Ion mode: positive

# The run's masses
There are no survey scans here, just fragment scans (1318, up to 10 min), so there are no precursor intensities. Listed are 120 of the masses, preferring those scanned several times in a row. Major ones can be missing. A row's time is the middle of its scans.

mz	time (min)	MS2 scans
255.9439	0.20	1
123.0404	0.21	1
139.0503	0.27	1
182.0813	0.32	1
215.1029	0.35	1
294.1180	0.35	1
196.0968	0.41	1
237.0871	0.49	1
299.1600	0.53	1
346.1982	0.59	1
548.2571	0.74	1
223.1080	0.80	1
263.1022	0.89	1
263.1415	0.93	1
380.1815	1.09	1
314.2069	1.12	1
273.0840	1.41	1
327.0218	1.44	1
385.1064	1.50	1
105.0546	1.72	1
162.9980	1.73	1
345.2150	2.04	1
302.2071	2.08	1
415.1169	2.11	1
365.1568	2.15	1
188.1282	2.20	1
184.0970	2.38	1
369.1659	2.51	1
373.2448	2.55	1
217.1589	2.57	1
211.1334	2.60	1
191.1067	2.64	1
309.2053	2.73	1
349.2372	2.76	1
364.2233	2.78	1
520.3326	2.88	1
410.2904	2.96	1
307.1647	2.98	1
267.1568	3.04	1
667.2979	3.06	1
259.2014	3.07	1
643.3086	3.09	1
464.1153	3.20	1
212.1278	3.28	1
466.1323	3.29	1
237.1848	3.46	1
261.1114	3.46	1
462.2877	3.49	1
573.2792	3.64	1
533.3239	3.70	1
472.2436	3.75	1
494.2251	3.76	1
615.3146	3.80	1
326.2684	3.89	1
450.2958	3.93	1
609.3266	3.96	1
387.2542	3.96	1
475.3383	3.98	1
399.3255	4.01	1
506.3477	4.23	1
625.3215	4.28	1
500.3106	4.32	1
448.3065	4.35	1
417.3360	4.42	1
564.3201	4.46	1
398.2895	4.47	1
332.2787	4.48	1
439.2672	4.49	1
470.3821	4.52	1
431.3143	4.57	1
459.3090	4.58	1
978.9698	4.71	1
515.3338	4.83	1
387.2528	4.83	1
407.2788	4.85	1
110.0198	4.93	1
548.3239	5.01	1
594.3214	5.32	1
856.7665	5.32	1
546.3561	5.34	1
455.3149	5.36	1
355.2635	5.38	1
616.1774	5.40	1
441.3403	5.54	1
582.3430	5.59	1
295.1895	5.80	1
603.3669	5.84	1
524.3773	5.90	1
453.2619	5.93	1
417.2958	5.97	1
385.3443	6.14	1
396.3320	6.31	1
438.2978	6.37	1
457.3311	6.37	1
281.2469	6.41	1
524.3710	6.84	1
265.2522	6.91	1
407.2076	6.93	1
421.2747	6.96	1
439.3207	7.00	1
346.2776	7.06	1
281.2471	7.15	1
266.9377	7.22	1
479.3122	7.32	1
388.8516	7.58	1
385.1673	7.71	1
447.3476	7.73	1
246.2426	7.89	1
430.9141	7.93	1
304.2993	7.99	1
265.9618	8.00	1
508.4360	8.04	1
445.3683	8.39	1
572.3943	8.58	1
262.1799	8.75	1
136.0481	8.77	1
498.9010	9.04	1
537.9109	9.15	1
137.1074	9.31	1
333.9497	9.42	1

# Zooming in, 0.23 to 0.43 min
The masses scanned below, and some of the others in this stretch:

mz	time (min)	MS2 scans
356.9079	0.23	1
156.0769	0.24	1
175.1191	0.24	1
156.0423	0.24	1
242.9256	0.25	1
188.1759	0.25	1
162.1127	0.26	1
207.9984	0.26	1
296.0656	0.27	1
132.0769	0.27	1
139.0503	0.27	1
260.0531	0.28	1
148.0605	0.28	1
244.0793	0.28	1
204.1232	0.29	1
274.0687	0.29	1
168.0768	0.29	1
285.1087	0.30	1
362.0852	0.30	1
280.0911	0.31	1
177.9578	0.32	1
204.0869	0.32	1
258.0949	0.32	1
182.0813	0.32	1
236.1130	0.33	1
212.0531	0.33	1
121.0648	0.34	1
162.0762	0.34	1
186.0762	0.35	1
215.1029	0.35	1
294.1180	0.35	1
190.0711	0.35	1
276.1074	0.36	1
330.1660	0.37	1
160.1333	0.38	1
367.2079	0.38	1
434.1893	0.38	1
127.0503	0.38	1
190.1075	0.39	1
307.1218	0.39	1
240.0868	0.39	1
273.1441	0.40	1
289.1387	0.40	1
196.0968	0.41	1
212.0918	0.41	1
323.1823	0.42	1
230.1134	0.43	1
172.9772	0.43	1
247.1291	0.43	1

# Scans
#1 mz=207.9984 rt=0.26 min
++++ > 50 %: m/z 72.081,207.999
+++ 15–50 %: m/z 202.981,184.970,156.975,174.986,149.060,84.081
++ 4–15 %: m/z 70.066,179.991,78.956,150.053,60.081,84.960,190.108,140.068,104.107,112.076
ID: Best ion formula, uncertain: C5H8KNNaO4+. This ion alone may not settle the call. Much of the strong signal is not assigned to this ion.

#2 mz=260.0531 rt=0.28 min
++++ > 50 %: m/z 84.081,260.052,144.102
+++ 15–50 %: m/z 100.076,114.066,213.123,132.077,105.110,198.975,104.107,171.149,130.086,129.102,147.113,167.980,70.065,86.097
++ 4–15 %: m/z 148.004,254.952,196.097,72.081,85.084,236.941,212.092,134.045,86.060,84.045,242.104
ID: Best ion formula, uncertain: C8H15KNO6+. This ion alone may not settle the call. Confidence 0.56.
Peaks:
  260.052 C8H15KNO6+ (precursor)
  134.045 C4H8NO4+
  130.086 C6H12NO2+
  104.107 C5H14NO+
  100.076 C5H10NO+
  86.097 C5H12N+
  86.060 C4H8NO+
  84.081 C5H10N+
  84.045 C4H6NO+
  72.081 C4H10N+
  70.065 C4H8N+

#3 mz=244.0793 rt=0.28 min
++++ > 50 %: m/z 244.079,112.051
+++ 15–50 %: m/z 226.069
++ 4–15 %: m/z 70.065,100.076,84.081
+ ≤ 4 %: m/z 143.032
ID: Likely formula C8H15NO6 ([M+Na]+, ion C8H15NNaO6+).

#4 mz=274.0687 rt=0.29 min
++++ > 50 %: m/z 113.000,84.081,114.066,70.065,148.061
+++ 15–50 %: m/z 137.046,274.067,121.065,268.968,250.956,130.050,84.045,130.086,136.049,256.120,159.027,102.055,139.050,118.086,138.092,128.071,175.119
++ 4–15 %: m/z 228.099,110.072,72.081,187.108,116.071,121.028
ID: Low-mass fragments fit 139.050 C6H7N2O2+, 138.092 C8H12NO+, 137.046 C5H5N4O+, 130.086 C6H12NO2+, 130.050 C5H8NO3+, 128.071 C6H10NO2+, 121.065 C8H9O+, 118.086 C5H12NO2+, 116.071 C5H10NO2+, 114.066 C4H8N3O+, 102.055 C4H8NO2+, 84.081 C5H10N+, 84.045 C4H6NO+, 72.081 C4H10N+, 70.065 C4H8N+. Possible markers: 84.081 (lysine or pipecolate immonium), 84.045 (glutamate or glutamine fragment), 70.065 (proline immonium).

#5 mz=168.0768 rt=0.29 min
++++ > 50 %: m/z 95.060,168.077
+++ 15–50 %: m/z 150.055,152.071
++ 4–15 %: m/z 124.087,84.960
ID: Likely Spinacine, O=C(O)C1Cc2[nH]cnc2CN1 (C7H9N3O2, [M+H]+). Confidence 0.81. Class: Carboxylic acids and derivatives.
Possible structures for C7H9N3O2 [M+H]+ (probability):
  Spinacine, O=C(O)C1Cc2[nH]cnc2CN1 81%
  not listed 19%
Peaks:
  168.077 C7H10N3O2+ (precursor)
  124.087 C6H10N3+ (CO2 lost)
  95.060 C5H7N2+ (C2H3NO2 lost)

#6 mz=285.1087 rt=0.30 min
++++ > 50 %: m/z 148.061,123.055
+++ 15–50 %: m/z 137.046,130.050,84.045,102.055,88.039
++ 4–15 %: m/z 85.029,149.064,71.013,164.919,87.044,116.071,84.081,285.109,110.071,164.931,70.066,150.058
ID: Likely formula C12H17N2O6 ([M]+, ion C12H17N2O6+). Confidence 0.77.
Possible structures for C12H17N2O6 [M]+ (probability):
  NC(=O)c1ccc[n+](C2OC(CO)C(O)C(O)C2O)c1 (in silico) 21%
  not listed 79%
Peaks:
  285.109 C12H17N2O6+ (precursor)
  148.061 C5H10NO4+
  130.050 C5H8NO3+
  123.055 C6H7N2O+
  116.071 C5H10NO2+
  102.055 C4H8NO2+
  88.039 C3H6NO2+
  87.044 C4H7O2+
  85.029 C4H5O2+
  84.081 C5H10N+
  84.045 C4H6NO+
  71.013 C3H3O2+
  70.066 C4H8N+

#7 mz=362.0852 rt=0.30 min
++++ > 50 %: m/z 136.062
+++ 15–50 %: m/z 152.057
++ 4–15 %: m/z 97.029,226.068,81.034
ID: Likely formula C11H16N5O7P ([M+H]+, ion C11H17N5O7P+). Confidence 0.92.
Peaks:
  152.057 C5H6N5O+
  136.062 C5H6N5+
  97.029 C5H5O2+
  81.034 C5H5O+

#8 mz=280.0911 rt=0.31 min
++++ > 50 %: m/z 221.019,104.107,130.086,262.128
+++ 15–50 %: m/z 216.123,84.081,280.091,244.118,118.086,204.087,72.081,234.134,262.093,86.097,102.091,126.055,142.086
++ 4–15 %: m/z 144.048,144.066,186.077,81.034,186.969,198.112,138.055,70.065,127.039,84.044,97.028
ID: [M+Na]+ of C8H20NO6P; a weak lead is Glycero-3-phosphocholine, C[N+](C)(C)CCOP(=O)([O-])OCC(O)CO or something close to it. Confidence 0.64.
Possible structures for C8H20NO6P [M+Na]+ (probability):
  Glycero-3-phosphocholine, C[N+](C)(C)CCOP(=O)([O-])OCC(O)CO 16%
  not listed 84%
Peaks:
  280.091 C8H20NNaO6P+ (precursor)
  221.019 C5H11NaO6P+ (C3H9N lost)
  144.066 C6H10NO3+
  142.086 C7H12NO2+
  138.055 C7H8NO2+
  130.086 C6H12NO2+
  127.039 C6H7O3+
  126.055 C6H8NO2+
  118.086 C5H12NO2+
  104.107 C5H14NO+
  102.091 C5H12NO+
  97.028 C5H5O2+
  86.097 C5H12N+
  84.081 C5H10N+
  84.044 C4H6NO+
  81.034 C5H5O+
  72.081 C4H10N+
  70.065 C4H8N+

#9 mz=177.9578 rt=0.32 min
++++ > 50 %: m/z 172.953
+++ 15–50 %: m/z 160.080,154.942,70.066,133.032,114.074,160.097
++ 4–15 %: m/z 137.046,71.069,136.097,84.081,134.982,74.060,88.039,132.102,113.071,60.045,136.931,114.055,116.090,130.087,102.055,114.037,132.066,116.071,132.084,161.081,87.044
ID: Likely inorganic or metal-containing ion. This scan alone may not settle the call. Confidence 0.78.

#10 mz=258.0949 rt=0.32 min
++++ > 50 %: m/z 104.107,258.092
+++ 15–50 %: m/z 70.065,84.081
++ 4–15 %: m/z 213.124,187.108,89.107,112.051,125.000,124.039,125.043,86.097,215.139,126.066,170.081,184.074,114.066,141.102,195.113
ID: Candidate ion formulas, none certain: C15H16NOS+ 0.23; C9H17NNaO6+ 0.11. Low-mass fragments fit 126.066 C5H8N3O+, 114.066 C4H8N3O+, 112.051 C4H6N3O+, 104.107 C5H14NO+, 86.097 C5H12N+, 84.081 C5H10N+, 70.065 C4H8N+. Possible markers: 104.107 (choline), 84.081 (lysine or pipecolate immonium), 70.065 (proline immonium).

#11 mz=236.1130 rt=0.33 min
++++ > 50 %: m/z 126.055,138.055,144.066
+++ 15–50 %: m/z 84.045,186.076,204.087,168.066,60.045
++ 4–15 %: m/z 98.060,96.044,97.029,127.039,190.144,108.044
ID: The ion is C9H18NO6+. Confidence 1.00.
Peaks:
  204.087 C8H14NO5+ (CH4O lost)
  186.076 C8H12NO4+
  168.066 C8H10NO3+
  144.066 C6H10NO3+ (C3H8O3 lost)
  138.055 C7H8NO2+
  127.039 C6H7O3+
  126.055 C6H8NO2+
  108.044 C6H6NO+
  98.060 C5H8NO+
  97.029 C5H5O2+
  96.044 C5H6NO+
  84.045 C4H6NO+
  60.045 C2H6NO+

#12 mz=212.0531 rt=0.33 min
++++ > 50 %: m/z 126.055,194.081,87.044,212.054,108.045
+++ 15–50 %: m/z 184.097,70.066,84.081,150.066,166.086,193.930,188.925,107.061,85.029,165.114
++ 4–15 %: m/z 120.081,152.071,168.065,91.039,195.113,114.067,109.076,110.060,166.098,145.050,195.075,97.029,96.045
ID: The ion is C7H11NNaO5+. This ion alone may not settle the call.

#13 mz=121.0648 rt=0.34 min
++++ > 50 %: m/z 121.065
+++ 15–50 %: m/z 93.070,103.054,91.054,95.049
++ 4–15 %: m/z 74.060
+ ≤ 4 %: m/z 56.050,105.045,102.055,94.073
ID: The ion is C8H9O+. Confidence 1.00.
Peaks:
  121.065 C8H9O+ (precursor)
  103.054 C8H7+ (H2O lost)
  95.049 C6H7O+ (C2H2 lost)
  93.070 C7H9+ (CO lost)
  91.054 C7H7+ (CH2O lost)

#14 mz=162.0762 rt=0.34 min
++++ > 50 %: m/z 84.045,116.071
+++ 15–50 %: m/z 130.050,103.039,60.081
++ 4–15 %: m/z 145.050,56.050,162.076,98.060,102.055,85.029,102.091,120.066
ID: Likely Glutamic acid gamma methyl ester, COC(=O)CCC(N)C(=O)O (C6H11NO4, [M+H]+). Confidence 0.86.
Possible structures for C6H11NO4 [M+H]+ (probability):
  Glutamic acid gamma methyl ester, COC(=O)CCC(N)C(=O)O 86%
  not listed 14%
Peaks:
  162.076 C6H12NO4+ (precursor)
  145.050 C6H9O4+ (NH3 lost)
  130.050 C5H8NO3+ (CH4O lost)
  120.066 C4H10NO3+ (C2H2O lost)
  116.071 C5H10NO2+ (CH2O2 lost)
  103.039 C4H7O3+ (C2H5NO lost)
  102.055 C4H8NO2+ (C2H4O2 lost)
  98.060 C5H8NO+ (CH2O2 + H2O lost)
  85.029 C4H5O2+ (C2H7NO2 lost)
  84.045 C4H6NO+ (C2H6O3 lost)
  60.081 C3H10N+
  56.050 C3H6N+

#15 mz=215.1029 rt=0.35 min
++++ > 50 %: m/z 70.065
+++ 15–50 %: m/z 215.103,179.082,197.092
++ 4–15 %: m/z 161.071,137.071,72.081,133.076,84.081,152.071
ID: Likely formula C9H14N2O4 ([M+H]+, ion C9H15N2O4+). Confidence 0.83.
Peaks:
  215.103 C9H15N2O4+ (precursor)
  197.092 C9H13N2O3+ (H2O lost)
  179.082 C9H11N2O2+ (2 H2O lost)
  161.071 C9H9N2O+ (3 H2O lost)
  152.071 C8H10NO2+ (CH5NO2 lost)
  137.071 C7H9N2O+ (C2H6O3 lost)
  133.076 C8H9N2+
  84.081 C5H10N+
  72.081 C4H10N+
  70.065 C4H8N+

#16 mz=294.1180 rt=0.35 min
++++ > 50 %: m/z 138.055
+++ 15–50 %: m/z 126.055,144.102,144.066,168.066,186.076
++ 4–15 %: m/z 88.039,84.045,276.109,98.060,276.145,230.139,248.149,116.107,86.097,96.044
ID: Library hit: N-Acetylmuramic Acid; C11H19NO8; [M+H]+; CC(=O)NC1C(O)OC(CO)C(O)C1OC(C)C(=O)O. A positional isomer or stereoisomer could give the same spectrum.
Peaks:
  276.109 C11H18NO7+ (H2O lost)
  186.076 C8H12NO4+
  168.066 C8H10NO3+
  144.066 C6H10NO3+
  138.055 C7H8NO2+
  126.055 C6H8NO2+
  98.060 C5H8NO+
  96.044 C5H6NO+
  84.045 C4H6NO+

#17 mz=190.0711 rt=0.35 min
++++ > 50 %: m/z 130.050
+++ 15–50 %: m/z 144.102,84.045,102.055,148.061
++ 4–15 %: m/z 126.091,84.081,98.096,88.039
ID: Neutral formula C7H11NO5 ([M+H]+); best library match N-acetyl-dl-glutamic acid, SMILES CC(=O)NC(CCC(=O)O)C(=O)O. Compound class: Carboxylic acids and derivatives.
Peaks:
  148.061 C5H10NO4+ (C2H2O lost)
  130.050 C5H8NO3+ (C2H4O2 lost)
  102.055 C4H8NO2+ (C3H4O3 lost)
  88.039 C3H6NO2+
  84.081 C5H10N+
  84.045 C4H6NO+

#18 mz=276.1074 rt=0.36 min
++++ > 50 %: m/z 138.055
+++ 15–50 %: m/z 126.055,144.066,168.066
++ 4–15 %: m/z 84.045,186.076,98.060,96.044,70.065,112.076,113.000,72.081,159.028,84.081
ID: Elutes with scan 16, and together they fit one molecule, C11H19NO8, as [M+H]+ there and [M+H-H2O]+ here. Likely N-Acetylmuramic Acid, CC(=O)NC1C(O)OC(CO)C(O)C1OC(C)C(=O)O (C11H19NO8, [M+H-H2O]+). Confidence 0.75. Class: Organooxygen compounds.
Possible structures (probability):
  N-Acetylmuramic Acid, CC(=O)NC1C(O)OC(CO)C(O)C1OC(C)C(=O)O as [M+H-H2O]+ 75%
  CC(O)=NC1C2OCC(O2)C(O)C1OC(C)C(=O)O as [M+H]+ 13%
  not listed 12%
Peaks:
  186.076 C8H12NO4+ (C3H6O3 lost)
  168.066 C8H10NO3+
  159.028 C6H7O5+
  144.066 C6H10NO3+
  138.055 C7H8NO2+
  126.055 C6H8NO2+
  112.076 C6H10NO+
  98.060 C5H8NO+
  96.044 C5H6NO+
  84.081 C5H10N+
  84.045 C4H6NO+
  72.081 C4H10N+
  70.065 C4H8N+

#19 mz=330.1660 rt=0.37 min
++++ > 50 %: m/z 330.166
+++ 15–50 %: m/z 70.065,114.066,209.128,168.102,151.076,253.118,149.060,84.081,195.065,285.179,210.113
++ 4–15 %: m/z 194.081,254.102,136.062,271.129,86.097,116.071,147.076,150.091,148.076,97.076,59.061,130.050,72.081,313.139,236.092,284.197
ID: Best ion formula, uncertain: C14H24N3O6+. This ion alone may not settle the call. Confidence 0.73.
Peaks:
  330.166 C14H24N3O6+ (precursor)
  313.139 C14H21N2O6+ (NH3 lost)
  271.129 C12H19N2O5+ (C2H5NO lost)
  254.102 C12H16NO5+ (C2H8N2O lost)
  253.118 C12H17N2O4+ (C2H7NO2 lost)
  236.092 C12H14NO4+
  210.113 C11H16NO3+
  209.128 C11H17N2O2+
  195.065 C10H11O4+
  194.081 C10H12NO3+
  168.102 C9H14NO2+
  151.076 C9H11O2+
  150.091 C9H12NO+
  149.060 C9H9O2+
  148.076 C9H10NO+
  147.076 C5H11N2O3+
  130.050 C5H8NO3+
  116.071 C5H10NO2+
  114.066 C4H8N3O+
  97.076 C5H9N2+
  86.097 C5H12N+
  84.081 C5H10N+
  72.081 C4H10N+
  70.065 C4H8N+
  59.061 C2H7N2+

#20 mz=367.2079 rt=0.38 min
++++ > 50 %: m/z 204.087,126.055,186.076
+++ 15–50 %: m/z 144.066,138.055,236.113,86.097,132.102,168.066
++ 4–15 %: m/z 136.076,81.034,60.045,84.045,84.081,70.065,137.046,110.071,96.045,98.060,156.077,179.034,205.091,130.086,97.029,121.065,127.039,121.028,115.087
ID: Candidate ion formulas, none certain: C15H31N2O8+ 0.30. Low-mass fragments fit 156.077 C6H10N3O2+, 144.066 C6H10NO3+, 138.055 C7H8NO2+, 136.076 C8H10NO+, 132.102 C6H14NO2+, 130.086 C6H12NO2+, 126.055 C6H8NO2+, 110.071 C5H8N3+, 98.060 C5H8NO+, 97.029 C5H5O2+, 96.045 C5H6NO+, 86.097 C5H12N+, 84.081 C5H10N+, 84.045 C4H6NO+, 81.034 C5H5O+, 70.065 C4H8N+, 60.045 C2H6NO+. Possible markers: 86.097 (leucine or isoleucine immonium).

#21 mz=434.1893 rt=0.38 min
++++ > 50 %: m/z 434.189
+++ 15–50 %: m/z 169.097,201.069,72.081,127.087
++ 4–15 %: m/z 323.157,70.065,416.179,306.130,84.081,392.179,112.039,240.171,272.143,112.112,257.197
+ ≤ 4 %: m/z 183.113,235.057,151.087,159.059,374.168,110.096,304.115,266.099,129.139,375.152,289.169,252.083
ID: Likely formula C17H31N5O4S2 ([M+H]+, ion C17H32N5O4S2+). Confidence 0.87. Class: Carboxylic acids and derivatives.
Peaks:
  434.189 C17H32N5O4S2+ (precursor)
  416.179 C17H30N5O3S2+ (H2O lost)
  392.179 C15H30N5O3S2+ (C2H2O lost)
  375.152 C15H27N4O3S2+ (C2H5NO lost)
  374.168 C15H28N5O2S2+ (C2H4O2 lost)
  323.157 C12H27N4O2S2+
  306.130 C12H24N3O2S2+
  304.115 C12H22N3O2S2+
  289.169 C12H25N4O2S+
  272.143 C12H22N3O2S+
  266.099 C9H20N3O2S2+
  257.197 C12H25N4O2+
  240.171 C12H22N3O2+
  183.113 C9H15N2O2+
  169.097 C8H13N2O2+
  159.059 C6H11N2OS+
  151.087 C8H11N2O+
  129.139 C7H17N2+
  127.087 C6H11N2O+
  112.112 C7H14N+
  112.039 C5H6NO2+
  110.096 C7H12N+
  84.081 C5H10N+
  72.081 C4H10N+
  70.065 C4H8N+

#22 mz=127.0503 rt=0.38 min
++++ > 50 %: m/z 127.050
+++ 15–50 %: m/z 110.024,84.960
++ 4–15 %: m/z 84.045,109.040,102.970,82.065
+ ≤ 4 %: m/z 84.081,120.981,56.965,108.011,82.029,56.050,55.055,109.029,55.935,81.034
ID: Likely Thymine, Cc1cnc(O)nc1O (C5H6N2O2, [M+H]+). Confidence 0.86. Class: Diazines.
Possible structures for C5H6N2O2 [M+H]+ (probability):
  Thymine, Cc1cnc(O)nc1O 86%
  not listed 14%
Peaks:
  127.050 C5H7N2O2+ (precursor)
  110.024 C5H4NO2+ (NH3 lost)
  109.040 C5H5N2O+ (H2O lost)
  84.045 C4H6NO+ (HNCO lost)
  82.029 C4H4NO+ (CH3NO lost)
  56.050 C3H6N+ (C2HNO2 lost)
  55.055 C4H7+ (CN2O2 lost)

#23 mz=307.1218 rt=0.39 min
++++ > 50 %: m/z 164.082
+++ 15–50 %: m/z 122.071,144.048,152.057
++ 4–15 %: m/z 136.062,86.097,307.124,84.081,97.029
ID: Likely formula C14H19N4O2S ([M]+, ion C14H19N4O2S+). Confidence 0.90.
Possible structures for C14H19N4O2S [M]+ (probability):
  CC(=O)Nc1nc(C)ncc1C[n+]1csc(CCO)c1C (in silico) 20%
  CC(=O)OCCc1sc[n+](Cc2cnc(C)nc2N)c1C 7%
  not listed 73%
Peaks:
  307.124 C14H19N4O2S+ (precursor)
  164.082 C8H10N3O+
  144.048 C6H10NOS+
  122.071 C6H8N3+
  97.029 C5H5O2+
  86.097 C5H12N+
  84.081 C5H10N+

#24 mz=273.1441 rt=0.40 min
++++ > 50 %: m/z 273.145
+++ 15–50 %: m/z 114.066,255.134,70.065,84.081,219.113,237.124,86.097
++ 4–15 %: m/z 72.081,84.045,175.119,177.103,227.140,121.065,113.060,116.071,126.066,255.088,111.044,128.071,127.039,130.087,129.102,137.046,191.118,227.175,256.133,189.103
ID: Best ion formula, uncertain: C12H21N2O5+. This ion alone may not settle the call. Confidence 0.84.
Peaks:
  273.145 C12H21N2O5+ (precursor)
  255.134 C12H19N2O4+ (H2O lost)
  237.124 C12H17N2O3+ (2 H2O lost)
  227.140 C11H19N2O3+ (CH2O2 lost)
  219.113 C12H15N2O2+ (3 H2O lost)
  191.118 C11H15N2O+
  189.103 C11H13N2O+
  177.103 C10H13N2O+
  130.087 C6H12NO2+
  129.102 C6H13N2O+
  128.071 C6H10NO2+
  127.039 C6H7O3+
  121.065 C8H9O+
  113.060 C6H9O2+
  111.044 C6H7O2+
  86.097 C5H12N+
  84.081 C5H10N+
  84.045 C4H6NO+
  72.081 C4H10N+
  70.065 C4H8N+

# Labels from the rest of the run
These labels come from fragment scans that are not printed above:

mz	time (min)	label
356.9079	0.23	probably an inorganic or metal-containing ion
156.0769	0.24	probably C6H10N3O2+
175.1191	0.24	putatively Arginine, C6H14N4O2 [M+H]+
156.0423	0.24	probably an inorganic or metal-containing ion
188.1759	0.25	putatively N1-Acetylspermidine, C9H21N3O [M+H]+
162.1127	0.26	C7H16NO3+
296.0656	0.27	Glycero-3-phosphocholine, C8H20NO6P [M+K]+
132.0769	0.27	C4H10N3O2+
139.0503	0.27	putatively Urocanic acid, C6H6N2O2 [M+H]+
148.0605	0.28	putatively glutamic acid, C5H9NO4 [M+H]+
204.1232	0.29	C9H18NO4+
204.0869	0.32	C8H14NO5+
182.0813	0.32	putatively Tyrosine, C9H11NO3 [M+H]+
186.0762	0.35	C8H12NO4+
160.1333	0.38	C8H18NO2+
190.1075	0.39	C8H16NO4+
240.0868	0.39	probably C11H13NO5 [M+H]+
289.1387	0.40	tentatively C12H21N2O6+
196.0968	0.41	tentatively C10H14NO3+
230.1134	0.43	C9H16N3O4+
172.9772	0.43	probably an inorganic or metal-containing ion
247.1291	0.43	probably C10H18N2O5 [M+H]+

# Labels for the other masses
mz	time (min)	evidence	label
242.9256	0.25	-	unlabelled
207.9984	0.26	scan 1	tentatively C5H8KNNaO4+ (the spectrum may be mixed)
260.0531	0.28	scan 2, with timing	probably [M+K]+ of the molecule that gives 244.0793 (C8H15NO6)
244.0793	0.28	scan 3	probably C8H15NO6 [M+Na]+
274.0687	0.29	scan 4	unlabelled
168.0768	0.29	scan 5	likely Spinacine, C7H9N3O2 [M+H]+
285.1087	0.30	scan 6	probably C12H17N2O6 [M]+
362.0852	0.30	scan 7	probably C11H16N5O7P [M+H]+
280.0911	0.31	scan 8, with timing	probably [M+Na]+ of the molecule that gives 296.0656 (Glycero-3-phosphocholine)
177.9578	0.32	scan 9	probably an inorganic or metal-containing ion
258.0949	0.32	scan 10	unlabelled
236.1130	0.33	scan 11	C9H18NO6+
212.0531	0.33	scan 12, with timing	probably [M+Na]+ of the molecule that gives 190.0711 (putatively N-acetyl-dl-glutamic acid)
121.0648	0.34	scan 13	C8H9O+
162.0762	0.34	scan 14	likely Glutamic acid gamma methyl ester, C6H11NO4 [M+H]+
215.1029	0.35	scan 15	probably C9H14N2O4 [M+H]+
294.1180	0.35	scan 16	putatively N-Acetylmuramic Acid, C11H19NO8 [M+H]+
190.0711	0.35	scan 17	putatively N-acetyl-dl-glutamic acid, C7H11NO5 [M+H]+
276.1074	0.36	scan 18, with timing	probably [M+H-H2O]+ of the molecule that gives 294.1180 (putatively N-Acetylmuramic Acid)
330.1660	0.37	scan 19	tentatively C14H24N3O6+
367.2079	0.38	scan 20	unlabelled
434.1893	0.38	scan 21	probably C17H31N5O4S2 [M+H]+
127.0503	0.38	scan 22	likely Thymine, C5H6N2O2 [M+H]+
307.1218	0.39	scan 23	probably C14H19N4O2S [M]+
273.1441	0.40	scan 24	tentatively C12H21N2O5+
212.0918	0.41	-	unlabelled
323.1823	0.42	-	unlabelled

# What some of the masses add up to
- At 0.27 min, 2 masses probably come from one molecule, Glycero-3-phosphocholine (C8H20NO6P): 296.0656 [M+K]+ and 280.0911 [M+Na]+.
- At 0.28 min, 2 masses probably come from one molecule, C8H15NO6: 244.0793 [M+Na]+ and 260.0531 [M+K]+.
- At 0.35 min, 2 masses probably come from one molecule, putatively N-Acetylmuramic Acid (C11H19NO8): 294.1180 [M+H]+ and 276.1074 [M+H-H2O]+.
- At 0.35 min, 2 masses probably come from one molecule, putatively N-acetyl-dl-glutamic acid (C7H11NO5): 190.0711 [M+H]+ and 212.0531 [M+Na]+.